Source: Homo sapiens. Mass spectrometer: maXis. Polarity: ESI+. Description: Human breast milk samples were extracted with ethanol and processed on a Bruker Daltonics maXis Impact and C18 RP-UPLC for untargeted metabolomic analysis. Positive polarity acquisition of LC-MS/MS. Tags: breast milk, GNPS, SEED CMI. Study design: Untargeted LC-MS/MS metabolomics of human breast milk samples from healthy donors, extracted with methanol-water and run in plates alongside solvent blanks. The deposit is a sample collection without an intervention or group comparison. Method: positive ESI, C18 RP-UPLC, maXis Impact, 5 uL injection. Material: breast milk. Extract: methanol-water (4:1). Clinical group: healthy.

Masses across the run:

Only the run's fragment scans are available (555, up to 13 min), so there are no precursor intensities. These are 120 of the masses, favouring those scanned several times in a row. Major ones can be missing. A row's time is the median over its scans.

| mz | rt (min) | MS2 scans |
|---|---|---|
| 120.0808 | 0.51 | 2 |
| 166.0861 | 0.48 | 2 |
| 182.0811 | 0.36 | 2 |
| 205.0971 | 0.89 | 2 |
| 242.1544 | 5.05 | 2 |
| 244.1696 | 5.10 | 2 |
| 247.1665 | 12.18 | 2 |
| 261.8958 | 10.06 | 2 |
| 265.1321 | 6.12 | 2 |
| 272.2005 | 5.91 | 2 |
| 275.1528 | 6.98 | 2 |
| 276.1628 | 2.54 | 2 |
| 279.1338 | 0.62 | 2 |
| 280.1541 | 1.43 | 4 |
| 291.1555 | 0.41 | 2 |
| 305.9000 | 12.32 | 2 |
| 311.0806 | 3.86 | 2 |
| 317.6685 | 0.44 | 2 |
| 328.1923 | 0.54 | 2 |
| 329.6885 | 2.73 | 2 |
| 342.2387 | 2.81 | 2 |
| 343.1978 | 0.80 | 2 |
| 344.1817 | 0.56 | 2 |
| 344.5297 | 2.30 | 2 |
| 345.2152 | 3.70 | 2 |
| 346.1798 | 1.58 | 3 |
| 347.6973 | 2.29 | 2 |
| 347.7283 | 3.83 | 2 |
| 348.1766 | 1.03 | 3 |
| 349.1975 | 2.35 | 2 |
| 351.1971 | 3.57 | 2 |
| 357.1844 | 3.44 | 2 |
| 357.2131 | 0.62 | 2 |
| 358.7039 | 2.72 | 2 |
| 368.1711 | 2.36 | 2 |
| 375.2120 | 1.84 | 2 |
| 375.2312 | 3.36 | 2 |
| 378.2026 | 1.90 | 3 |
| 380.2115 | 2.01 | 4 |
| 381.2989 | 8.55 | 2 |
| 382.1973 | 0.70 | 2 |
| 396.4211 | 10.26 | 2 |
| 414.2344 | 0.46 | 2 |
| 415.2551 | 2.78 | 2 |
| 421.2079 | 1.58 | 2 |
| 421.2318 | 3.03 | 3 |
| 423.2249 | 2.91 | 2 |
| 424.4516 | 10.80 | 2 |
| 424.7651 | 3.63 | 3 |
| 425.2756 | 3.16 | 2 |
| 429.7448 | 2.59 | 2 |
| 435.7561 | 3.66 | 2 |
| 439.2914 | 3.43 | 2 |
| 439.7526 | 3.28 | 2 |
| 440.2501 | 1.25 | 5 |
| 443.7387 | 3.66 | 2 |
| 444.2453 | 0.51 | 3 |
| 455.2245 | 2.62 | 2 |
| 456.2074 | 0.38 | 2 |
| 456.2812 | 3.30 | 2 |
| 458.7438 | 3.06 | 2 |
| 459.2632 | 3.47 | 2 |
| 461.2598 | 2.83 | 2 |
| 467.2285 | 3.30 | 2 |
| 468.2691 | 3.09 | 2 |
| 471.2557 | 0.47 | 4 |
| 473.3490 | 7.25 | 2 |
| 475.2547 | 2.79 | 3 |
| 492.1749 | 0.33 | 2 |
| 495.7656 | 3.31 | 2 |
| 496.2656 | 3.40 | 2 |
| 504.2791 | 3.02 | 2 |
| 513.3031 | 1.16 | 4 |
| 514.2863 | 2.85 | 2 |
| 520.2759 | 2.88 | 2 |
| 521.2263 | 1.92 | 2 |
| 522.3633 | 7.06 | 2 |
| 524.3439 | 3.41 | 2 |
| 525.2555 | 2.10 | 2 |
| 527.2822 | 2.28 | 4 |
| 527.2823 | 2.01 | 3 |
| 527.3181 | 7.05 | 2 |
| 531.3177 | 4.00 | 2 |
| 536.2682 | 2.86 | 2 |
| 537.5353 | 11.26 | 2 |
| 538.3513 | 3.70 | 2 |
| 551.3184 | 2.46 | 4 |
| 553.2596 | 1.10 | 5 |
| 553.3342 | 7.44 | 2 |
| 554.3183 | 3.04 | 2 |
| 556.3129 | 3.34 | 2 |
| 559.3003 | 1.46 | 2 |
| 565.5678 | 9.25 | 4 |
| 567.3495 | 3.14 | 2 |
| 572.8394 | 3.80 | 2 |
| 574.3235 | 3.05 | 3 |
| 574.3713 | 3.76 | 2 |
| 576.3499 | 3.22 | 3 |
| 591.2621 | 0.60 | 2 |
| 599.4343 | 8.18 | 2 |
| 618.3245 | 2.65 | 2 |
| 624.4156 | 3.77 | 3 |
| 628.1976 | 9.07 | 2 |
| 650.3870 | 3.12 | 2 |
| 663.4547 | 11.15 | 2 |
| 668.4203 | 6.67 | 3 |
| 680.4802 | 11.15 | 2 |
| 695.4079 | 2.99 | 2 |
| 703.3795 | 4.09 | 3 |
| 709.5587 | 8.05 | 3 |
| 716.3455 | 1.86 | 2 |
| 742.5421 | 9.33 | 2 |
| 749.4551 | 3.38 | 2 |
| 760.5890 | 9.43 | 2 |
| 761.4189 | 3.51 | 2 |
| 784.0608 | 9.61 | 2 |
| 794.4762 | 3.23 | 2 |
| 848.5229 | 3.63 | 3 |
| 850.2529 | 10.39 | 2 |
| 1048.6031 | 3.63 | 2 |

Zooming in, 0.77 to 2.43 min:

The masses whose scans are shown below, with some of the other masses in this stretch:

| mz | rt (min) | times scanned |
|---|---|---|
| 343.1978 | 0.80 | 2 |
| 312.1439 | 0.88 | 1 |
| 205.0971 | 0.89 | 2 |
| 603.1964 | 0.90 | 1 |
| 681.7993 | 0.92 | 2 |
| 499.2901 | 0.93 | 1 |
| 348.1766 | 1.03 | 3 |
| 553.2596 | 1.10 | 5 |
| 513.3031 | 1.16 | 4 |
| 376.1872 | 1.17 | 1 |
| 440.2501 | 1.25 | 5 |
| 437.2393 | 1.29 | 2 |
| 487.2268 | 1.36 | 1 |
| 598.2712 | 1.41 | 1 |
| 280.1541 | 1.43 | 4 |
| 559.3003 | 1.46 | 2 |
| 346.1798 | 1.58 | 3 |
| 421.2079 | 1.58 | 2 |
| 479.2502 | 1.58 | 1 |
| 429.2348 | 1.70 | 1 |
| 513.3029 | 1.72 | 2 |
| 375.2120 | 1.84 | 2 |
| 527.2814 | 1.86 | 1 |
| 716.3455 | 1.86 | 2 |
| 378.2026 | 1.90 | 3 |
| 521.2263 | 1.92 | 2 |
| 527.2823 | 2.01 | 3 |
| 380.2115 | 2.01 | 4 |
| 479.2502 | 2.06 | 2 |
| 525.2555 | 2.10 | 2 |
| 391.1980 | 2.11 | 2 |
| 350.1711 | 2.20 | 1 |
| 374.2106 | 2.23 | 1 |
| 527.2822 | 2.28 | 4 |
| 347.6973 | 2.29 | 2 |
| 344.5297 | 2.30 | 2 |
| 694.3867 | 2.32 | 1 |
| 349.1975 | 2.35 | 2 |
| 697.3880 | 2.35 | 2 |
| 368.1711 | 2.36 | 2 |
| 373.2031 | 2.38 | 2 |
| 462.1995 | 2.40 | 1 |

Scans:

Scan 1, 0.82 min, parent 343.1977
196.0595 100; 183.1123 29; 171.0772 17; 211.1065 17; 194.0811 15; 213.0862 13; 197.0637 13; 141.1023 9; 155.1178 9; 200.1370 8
[M+H]+ of C15H26N4O5; a weak lead is Leu-Asn-Pro, CC(C)CC(N)C(=O)NC(CC(N)=O)C(=O)N1CCCC1C(=O)O or something close to it. A better scan would help confirm this. Estimated probability 0.51.
Peak formulas, by exact mass:
  213.0862 C9H13N2O4+
  194.0811 C10H12NO3+
  183.1123 C9H15N2O2+
  171.0772 C7H11N2O3+
  155.1178 C8H15N2O+
  141.1023 C7H13N2O+
Chance of each structure for C15H26N4O5 [M+H]+:
  Leu-Asn-Pro, CC(C)CC(N)C(=O)NC(CC(N)=O)C(=O)N1CCCC1C(=O)O: 14%
  Ile-Asn-Pro, CCC(C)C(N)C(=O)NC(CC(N)=O)C(=O)N1CCCC1C(=O)O: 6%
  not listed: 80%

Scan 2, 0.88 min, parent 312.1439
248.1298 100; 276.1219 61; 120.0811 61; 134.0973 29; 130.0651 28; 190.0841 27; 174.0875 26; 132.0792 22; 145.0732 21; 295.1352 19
Ion C15H22NO6+, likely [M+H]+ of C15H21NO6; structure open. Estimated probability 0.93.
Peak formulas, by exact mass:
  276.1219 C15H18NO4+ (2 H2O lost)
  134.0973 C9H12N+
  130.0651 C9H8N+
  120.0811 C8H10N+
Chance of each structure for C15H21NO6 [M+H]+:
  CC1OC(O)(CNC(Cc2ccccc2)C(=O)O)C(O)C1O (in silico): 13%
  not listed: 87%

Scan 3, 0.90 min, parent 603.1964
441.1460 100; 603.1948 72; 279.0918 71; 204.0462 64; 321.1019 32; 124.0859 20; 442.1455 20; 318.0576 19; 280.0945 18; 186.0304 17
[M+H]+ of C24H34N4O12S; a weak lead is Cc1cc(C)nc(NS(=O)(=O)c2ccc(NC3OC(CO)C(OC4OC(CO)C(O)C(O)C4O)C(O)C3O)cc2)n1 or something close to it. Estimated probability 0.56. Likely class: Benzene and substituted derivatives.

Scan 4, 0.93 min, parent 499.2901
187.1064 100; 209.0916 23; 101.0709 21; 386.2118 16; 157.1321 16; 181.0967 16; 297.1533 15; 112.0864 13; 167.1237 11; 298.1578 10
Low-mass fragments fit 112.0864 C5H10N3+, 101.0709 C4H9N2O+. No confident formula. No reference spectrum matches.

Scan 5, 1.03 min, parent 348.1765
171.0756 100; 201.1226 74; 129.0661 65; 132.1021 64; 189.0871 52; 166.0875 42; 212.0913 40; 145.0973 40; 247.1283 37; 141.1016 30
Ion C14H26N3O7+, likely [M+H]+ of C14H25N3O7; structure open. Estimated probability 0.98.
Peak formulas, by exact mass:
  247.1283 C10H19N2O5+
  212.0913 C10H14NO4+
  201.1226 C9H17N2O3+
  189.0871 C7H13N2O4+
  171.0756 C7H11N2O3+
  145.0973 C6H13N2O2+
  141.1016 C7H13N2O+
  132.1021 C6H14NO2+
  129.0661 C5H9N2O2+

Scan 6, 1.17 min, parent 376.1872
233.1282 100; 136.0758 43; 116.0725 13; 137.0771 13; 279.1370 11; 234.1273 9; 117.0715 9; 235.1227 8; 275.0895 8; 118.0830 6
[M+H]+ of C19H25N3O5; a weak lead is Pro-Tyr-Pro, O=C(NC(Cc1ccc(O)cc1)C(=O)N1CCCC1C(=O)O)C1CCCN1 or something close to it. Estimated probability 0.52.
Peak formulas, by exact mass:
  279.1370 C17H17N3O+•
  235.1227 C16H15N2+
  234.1273 C17H16N+
  233.1282 C13H17N2O2+
  136.0758 C8H10NO+
Chance of each structure for C19H25N3O5 [M+H]+:
  Pro-Tyr-Pro, O=C(NC(Cc1ccc(O)cc1)C(=O)N1CCCC1C(=O)O)C1CCCN1: 35%
  Tyr-Pro-Pro, NC(Cc1ccc(O)cc1)C(=O)N1CCCC1C(=O)N1CCCC1C(=O)O: 15%
  not listed: 50%

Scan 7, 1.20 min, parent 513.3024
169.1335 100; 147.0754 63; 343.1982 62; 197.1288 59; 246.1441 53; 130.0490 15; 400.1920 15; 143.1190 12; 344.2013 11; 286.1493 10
Ion C23H41N6O7+, likely [M+H]+ of C23H40N6O7; structure open. Estimated probability 0.98.
Peak formulas, by exact mass:
  343.1982 C15H27N4O5+
  246.1441 C10H20N3O4+
  197.1288 C10H17N2O2+
  169.1335 C9H17N2O+
  130.0490 C5H8NO3+
Chance of each structure for C23H40N6O7 [M+H]+:
  CC(N)C(=O)NC(C(=O)N1CCCC1C(=O)NC(C(=O)NC(CCC(N)=O)C(=O)O)C(C)C)C(C)C (in silico): 22%
  not listed: 78%

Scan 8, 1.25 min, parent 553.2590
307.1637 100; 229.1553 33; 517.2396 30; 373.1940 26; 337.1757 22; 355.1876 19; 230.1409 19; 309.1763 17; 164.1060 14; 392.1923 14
Tentative composition C23H41N2O13+. Estimated probability 0.52.
Peak formulas, by exact mass:
  517.2396 C23H37N2O11+ (2 H2O lost)
  392.1923 C17H30NO9+
  355.1876 C17H27N2O6+
  230.1409 C14H18N2O+•
  229.1553 C11H21N2O3+

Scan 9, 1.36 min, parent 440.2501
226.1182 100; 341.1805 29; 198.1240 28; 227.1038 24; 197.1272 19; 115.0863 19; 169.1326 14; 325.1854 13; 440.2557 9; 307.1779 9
Ion C20H34N5O6+, likely [M+H]+ of C20H33N5O6; structure open. Estimated probability 0.98.
Peak formulas, by exact mass:
  440.2557 C20H34N5O6+ precursor
  341.1805 C15H25N4O5+ (C5H9NO lost)
  325.1854 C15H25N4O4+
  227.1038 C10H15N2O4+
  226.1182 C10H16N3O3+
  198.1240 C9H16N3O2+
  197.1272 C8H15N5O+•
  115.0863 C5H11N2O+
Chance of each structure for C20H33N5O6 [M+H]+:
  CC(C)C(N)C(=O)N1CCCC1C(=O)NC(CCC(N)=O)C(=O)N1CCCC1C(=O)O (in silico): 22%
  not listed: 78%

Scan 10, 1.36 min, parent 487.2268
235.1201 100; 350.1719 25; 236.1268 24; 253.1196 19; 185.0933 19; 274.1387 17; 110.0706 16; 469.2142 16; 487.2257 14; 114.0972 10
Low-mass fragments fit 110.0706 C5H8N3+. Commonly read as 110.0706 (histidine immonium), though other structures fit. No confident formula. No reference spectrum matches.

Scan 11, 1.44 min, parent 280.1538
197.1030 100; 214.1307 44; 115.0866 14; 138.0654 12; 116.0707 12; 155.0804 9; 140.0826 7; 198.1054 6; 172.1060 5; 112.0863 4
Low-mass fragments fit 116.0707 C5H10NO2+, 115.0866 C5H11N2O+. No confident formula. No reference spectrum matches.

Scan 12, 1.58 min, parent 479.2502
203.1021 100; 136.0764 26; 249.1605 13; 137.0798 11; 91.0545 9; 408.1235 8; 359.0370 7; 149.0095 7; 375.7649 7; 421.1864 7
Tentative composition C23H35N4O7+. Estimated probability 0.53.
Peak formulas, by exact mass:
  249.1605 C14H21N2O2+
  203.1021 C8H15N2O4+
  136.0764 C8H10NO+
  91.0545 C7H7+

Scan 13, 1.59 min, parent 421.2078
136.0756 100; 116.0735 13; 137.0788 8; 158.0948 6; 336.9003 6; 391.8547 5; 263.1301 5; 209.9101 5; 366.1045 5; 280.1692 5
Ion C20H29N4O6+, likely [M+H]+ of C20H28N4O6; structure open. A better scan would help confirm this. Estimated probability 0.93.
Peak formulas, by exact mass:
  280.1692 C19H22NO+
  136.0756 C8H10NO+
Chance of each structure for C20H28N4O6 [M+H]+:
  CC(N)C(=O)NC(C)C(=O)NC(Cc1ccc(O)cc1)C(=O)N1CCCC1C(=O)O (in silico): 12%
  not listed: 88%

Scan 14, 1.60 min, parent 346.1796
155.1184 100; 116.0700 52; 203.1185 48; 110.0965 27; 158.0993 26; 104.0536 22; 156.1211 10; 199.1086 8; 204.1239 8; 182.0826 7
[M+H]+ of C15H27N3O4S; a weak lead is Val-Met-Pro, CSCCC(NC(=O)C(N)C(C)C)C(=O)N1CCCC1C(=O)O or something close to it. Estimated probability 0.57.
Peak formulas, by exact mass:
  203.1185 C12H15N2O+
  199.1086 C9H15N2O3+
  158.0993 C8H16NS+
  155.1184 C8H15N2O+
  116.0700 C5H10NO2+
  110.0965 C7H12N+
  104.0536 C4H10NS+

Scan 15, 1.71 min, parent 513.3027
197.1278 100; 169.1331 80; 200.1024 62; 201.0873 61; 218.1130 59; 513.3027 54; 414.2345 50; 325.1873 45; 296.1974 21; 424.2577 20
Ion C23H41N6O7+, likely [M+H]+ of C23H40N6O7; structure open. Estimated probability 0.98.
Peak formulas, by exact mass:
  513.3027 C23H41N6O7+ precursor
  414.2345 C18H32N5O6+ (C5H9NO lost)
  325.1873 C15H25N4O4+
  296.1974 C15H26N3O3+
  218.1130 C8H16N3O4+
  200.1024 C8H14N3O3+
  197.1278 C10H17N2O2+
  169.1331 C9H17N2O+
Chance of each structure for C23H40N6O7 [M+H]+:
  CC(NC(=O)C(CCC(N)=O)NC(=O)C(NC(=O)C1CCCN1C(=O)C(N)C(C)C)C(C)C)C(=O)O (in silico): 21%
  not listed: 79%

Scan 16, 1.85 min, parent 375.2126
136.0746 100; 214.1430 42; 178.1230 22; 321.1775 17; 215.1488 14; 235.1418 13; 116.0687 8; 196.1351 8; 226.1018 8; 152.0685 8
No confident formula. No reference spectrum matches.

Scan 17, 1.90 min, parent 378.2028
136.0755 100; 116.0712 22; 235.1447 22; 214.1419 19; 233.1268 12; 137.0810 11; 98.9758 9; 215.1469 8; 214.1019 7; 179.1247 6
Tentative composition C19H28N3O5+. Estimated probability 0.55.
Peak formulas, by exact mass:
  235.1447 C13H19N2O2+
  136.0755 C8H10NO+
  116.0712 C5H10NO2+
Chance of each structure for C19H27N3O5 [M+H]+:
  Val-Tyr-Pro, CC(C)C(N)C(=O)NC(Cc1ccc(O)cc1)C(=O)N1CCCC1C(=O)O: 25%
  Tyr-Val-Pro, CC(C)C(NC(=O)C(N)Cc1ccc(O)cc1)C(=O)N1CCCC1C(=O)O: 13%
  not listed: 62%

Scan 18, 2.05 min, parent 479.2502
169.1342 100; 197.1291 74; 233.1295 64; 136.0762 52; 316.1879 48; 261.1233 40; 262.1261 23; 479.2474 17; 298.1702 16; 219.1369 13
Ion C23H35N4O7+, likely [M+H]+ of C23H34N4O7; structure open. Estimated probability 0.97.
Peak formulas, by exact mass:
  479.2474 C23H35N4O7+ precursor
  316.1879 C14H26N3O5+
  261.1233 C14H17N2O3+
  233.1295 C13H17N2O2+
  197.1291 C10H17N2O2+
  169.1342 C9H17N2O+
  136.0762 C8H10NO+
Chance of each structure for C23H34N4O7 [M+H]+:
  CC(C)C(NC(=O)C1CCCN1C(=O)C(N)Cc1ccc(O)cc1)C(=O)NC(C(=O)O)C(C)O (in silico): 21%
  not listed: 79%

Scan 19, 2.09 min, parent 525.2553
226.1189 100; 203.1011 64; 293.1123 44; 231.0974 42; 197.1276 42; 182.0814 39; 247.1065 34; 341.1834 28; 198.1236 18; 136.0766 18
Ion C24H37N4O9+, likely [M+H]+ of C24H36N4O9; structure open. Estimated probability 0.84.
Peak formulas, by exact mass:
  293.1123 C14H17N2O5+
  247.1065 C13H15N2O3+
  231.0974 C9H15N2O5+
  226.1189 C10H16N3O3+
  198.1236 C9H16N3O2+
  197.1276 C10H17N2O2+
  182.0814 C9H12NO3+
  136.0766 C8H10NO+

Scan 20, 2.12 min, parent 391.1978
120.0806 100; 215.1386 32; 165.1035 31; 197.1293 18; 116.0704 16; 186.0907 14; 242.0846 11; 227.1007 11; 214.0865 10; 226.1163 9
[M+H]+ of C19H26N4O5; a weak lead is Phe-Gln-Pro, NC(=O)CCC(NC(=O)C(N)Cc1ccccc1)C(=O)N1CCCC1C(=O)O or something close to it. Estimated probability 0.67.
Peak formulas, by exact mass:
  242.0846 C17H10N2+•
  215.1386 C10H19N2O3+
  214.0865 C13H12NO2+
  197.1293 C10H17N2O2+
  186.0907 C12H12NO+
  120.0806 C8H10N+
  116.0704 C5H10NO2+

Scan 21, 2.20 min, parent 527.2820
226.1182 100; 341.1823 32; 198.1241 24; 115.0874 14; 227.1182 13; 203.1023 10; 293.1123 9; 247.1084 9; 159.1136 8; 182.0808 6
Ion C23H39N6O8+, likely [M+H]+ of C23H38N6O8; structure open. Estimated probability 0.96.
Peak formulas, by exact mass:
  341.1823 C15H25N4O5+
  293.1123 C14H17N2O5+
  247.1084 C13H15N2O3+
  227.1182 C14H15N2O+
  226.1182 C10H16N3O3+
  203.1023 C8H15N2O4+
  198.1241 C9H16N3O2+
  182.0808 C9H12NO3+
  159.1136 C7H15N2O2+
  115.0874 C5H11N2O+
Chance of each structure for C23H38N6O8 [M+H]+:
  CC(C)C(NC(=O)C(N)CO)C(=O)N1CCCC1C(=O)NC(CCC(N)=O)C(=O)N1CCCC1C(=O)O (in silico): 16%
  not listed: 84%

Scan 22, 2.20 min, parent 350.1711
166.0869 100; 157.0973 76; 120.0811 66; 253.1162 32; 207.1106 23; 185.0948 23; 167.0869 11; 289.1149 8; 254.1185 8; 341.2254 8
[M+H]+ of C17H23N3O5; a weak lead is Pro-Ser-Phe, O=C(O)C(Cc1ccccc1)NC(=O)C(CO)NC(=O)C1CCCN1 or something close to it. Estimated probability 0.65.
Peak formulas, by exact mass:
  185.0948 C11H11N3+•
  166.0869 C9H12NO2+
  157.0973 C7H13N2O2+
  120.0811 C8H10N+

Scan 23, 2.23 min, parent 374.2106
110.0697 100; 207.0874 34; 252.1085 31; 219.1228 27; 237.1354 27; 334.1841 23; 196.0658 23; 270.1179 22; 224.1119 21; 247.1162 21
No confident formula. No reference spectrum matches.

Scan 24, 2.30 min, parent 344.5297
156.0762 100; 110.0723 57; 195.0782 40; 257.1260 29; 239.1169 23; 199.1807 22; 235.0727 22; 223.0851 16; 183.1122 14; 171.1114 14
No confident formula. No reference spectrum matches.

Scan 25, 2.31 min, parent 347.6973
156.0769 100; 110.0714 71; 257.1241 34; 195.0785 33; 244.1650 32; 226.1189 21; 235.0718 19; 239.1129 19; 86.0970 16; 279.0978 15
Low-mass fragments fit 86.0970 C5H12N+. Commonly read as 86.0970 (leucine or isoleucine immonium), though other structures fit. No confident formula. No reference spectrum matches.

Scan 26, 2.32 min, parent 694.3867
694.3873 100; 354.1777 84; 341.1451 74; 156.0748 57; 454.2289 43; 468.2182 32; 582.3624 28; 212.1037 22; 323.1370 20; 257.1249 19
No confident formula. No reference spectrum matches.

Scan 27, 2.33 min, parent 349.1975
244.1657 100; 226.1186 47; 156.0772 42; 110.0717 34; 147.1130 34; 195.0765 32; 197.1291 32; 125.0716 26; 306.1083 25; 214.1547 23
Low-mass fragments fit 147.1130 C6H15N2O2+, 125.0716 C6H9N2O+. No confident formula. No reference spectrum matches.

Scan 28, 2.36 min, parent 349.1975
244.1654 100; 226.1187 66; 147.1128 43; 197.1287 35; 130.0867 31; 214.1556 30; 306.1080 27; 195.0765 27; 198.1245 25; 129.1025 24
Low-mass fragments fit 147.1128 C6H15N2O2+, 130.0867 C6H12NO2+, 129.1025 C6H13N2O+. No confident formula. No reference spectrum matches.

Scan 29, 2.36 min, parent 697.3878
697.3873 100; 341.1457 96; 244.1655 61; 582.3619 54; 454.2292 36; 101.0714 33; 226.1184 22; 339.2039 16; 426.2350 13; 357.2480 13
Ion C31H53N8O10+, likely [M+H]+ of C31H52N8O10; structure open. Estimated probability 0.99. Likely class: Polypeptides.
Peak formulas, by exact mass:
  697.3873 C31H53N8O10+ precursor
  582.3619 C27H48N7O7+
  454.2292 C20H32N5O7+
  244.1655 C11H22N3O3+
  226.1184 C10H16N3O3+
  101.0714 C4H9N2O+

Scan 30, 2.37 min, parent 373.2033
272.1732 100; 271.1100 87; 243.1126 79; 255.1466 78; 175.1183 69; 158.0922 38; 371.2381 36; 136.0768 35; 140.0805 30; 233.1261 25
Low-mass fragments fit 158.0922 C6H12N3O2+. No confident formula. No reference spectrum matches.

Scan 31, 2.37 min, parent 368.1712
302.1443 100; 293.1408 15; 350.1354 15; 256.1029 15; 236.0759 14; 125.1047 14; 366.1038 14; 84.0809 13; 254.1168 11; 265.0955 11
Precursor loses C2H5NO2 to 293.1408. Low-mass fragments fit 84.0809 C5H10N+. No confident formula. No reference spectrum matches.

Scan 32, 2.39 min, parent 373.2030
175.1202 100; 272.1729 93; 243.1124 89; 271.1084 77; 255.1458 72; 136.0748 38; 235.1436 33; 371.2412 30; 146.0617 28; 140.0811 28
Low-mass fragments fit 140.0811 C6H10N3O+. No confident formula. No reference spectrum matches.

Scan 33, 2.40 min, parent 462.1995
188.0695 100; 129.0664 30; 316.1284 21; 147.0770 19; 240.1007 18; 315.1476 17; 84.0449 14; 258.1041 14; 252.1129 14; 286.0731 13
Low-mass fragments fit 84.0449 C4H6NO+. No confident formula. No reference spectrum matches.

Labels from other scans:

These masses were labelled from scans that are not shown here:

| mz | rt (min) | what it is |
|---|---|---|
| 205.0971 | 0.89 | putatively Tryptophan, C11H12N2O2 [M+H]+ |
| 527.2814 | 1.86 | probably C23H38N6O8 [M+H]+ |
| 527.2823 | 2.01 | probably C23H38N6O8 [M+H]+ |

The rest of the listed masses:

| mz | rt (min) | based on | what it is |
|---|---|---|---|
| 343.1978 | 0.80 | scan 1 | tentatively Leu-Asn-Pro or an isomer, C15H26N4O5 [M+H]+ |
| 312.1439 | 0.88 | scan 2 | probably C15H21NO6 [M+H]+ |
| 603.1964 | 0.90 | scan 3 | tentatively Cc1cc(C)nc(NS(=O)(=O)c2ccc(NC3OC(CO)C(OC4OC(CO)C(O)C(O)C4O)C(O)C3O)cc2)n1 or an isomer, C24H34N4O12S [M+H]+ |
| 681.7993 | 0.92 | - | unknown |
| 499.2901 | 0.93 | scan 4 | unknown |
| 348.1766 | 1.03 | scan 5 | probably C14H25N3O7 [M+H]+ |
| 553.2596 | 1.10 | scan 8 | tentatively C23H41N2O13+ |
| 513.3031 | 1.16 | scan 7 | probably C23H40N6O7 [M+H]+ |
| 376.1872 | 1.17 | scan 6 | tentatively Pro-Tyr-Pro or an isomer, C19H25N3O5 [M+H]+ |
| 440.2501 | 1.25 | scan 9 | probably C20H33N5O6 [M+H]+ |
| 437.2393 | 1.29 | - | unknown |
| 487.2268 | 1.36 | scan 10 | unknown |
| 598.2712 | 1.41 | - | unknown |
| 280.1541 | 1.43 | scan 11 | unknown |
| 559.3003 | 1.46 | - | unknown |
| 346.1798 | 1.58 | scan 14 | tentatively Val-Met-Pro or an isomer, C15H27N3O4S [M+H]+ |
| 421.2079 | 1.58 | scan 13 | probably C20H28N4O6 [M+H]+ |
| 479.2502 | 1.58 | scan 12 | tentatively C23H35N4O7+ |
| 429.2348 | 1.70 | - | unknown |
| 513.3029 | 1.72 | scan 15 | probably C23H40N6O7 [M+H]+ |
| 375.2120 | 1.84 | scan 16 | unknown |
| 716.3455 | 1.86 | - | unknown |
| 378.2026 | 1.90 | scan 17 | tentatively C19H28N3O5+ |
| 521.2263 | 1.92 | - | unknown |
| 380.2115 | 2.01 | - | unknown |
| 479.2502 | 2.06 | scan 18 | probably C23H34N4O7 [M+H]+ |
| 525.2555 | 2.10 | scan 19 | probably C24H36N4O9 [M+H]+ |
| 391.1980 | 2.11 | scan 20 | tentatively Phe-Gln-Pro or an isomer, C19H26N4O5 [M+H]+ |
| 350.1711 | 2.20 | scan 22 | tentatively Pro-Ser-Phe or an isomer, C17H23N3O5 [M+H]+ |
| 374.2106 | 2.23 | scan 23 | unknown |
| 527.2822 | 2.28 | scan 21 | probably C23H38N6O8 [M+H]+ |
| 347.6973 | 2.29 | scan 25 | unknown |
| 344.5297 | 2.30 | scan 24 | unknown |
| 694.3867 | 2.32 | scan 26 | unknown |
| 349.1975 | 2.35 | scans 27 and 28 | unknown |
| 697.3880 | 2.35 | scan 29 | probably C31H52N8O10 [M+H]+ |
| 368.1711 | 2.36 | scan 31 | unknown |
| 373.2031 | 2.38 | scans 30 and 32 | unknown |
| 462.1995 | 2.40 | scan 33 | unknown |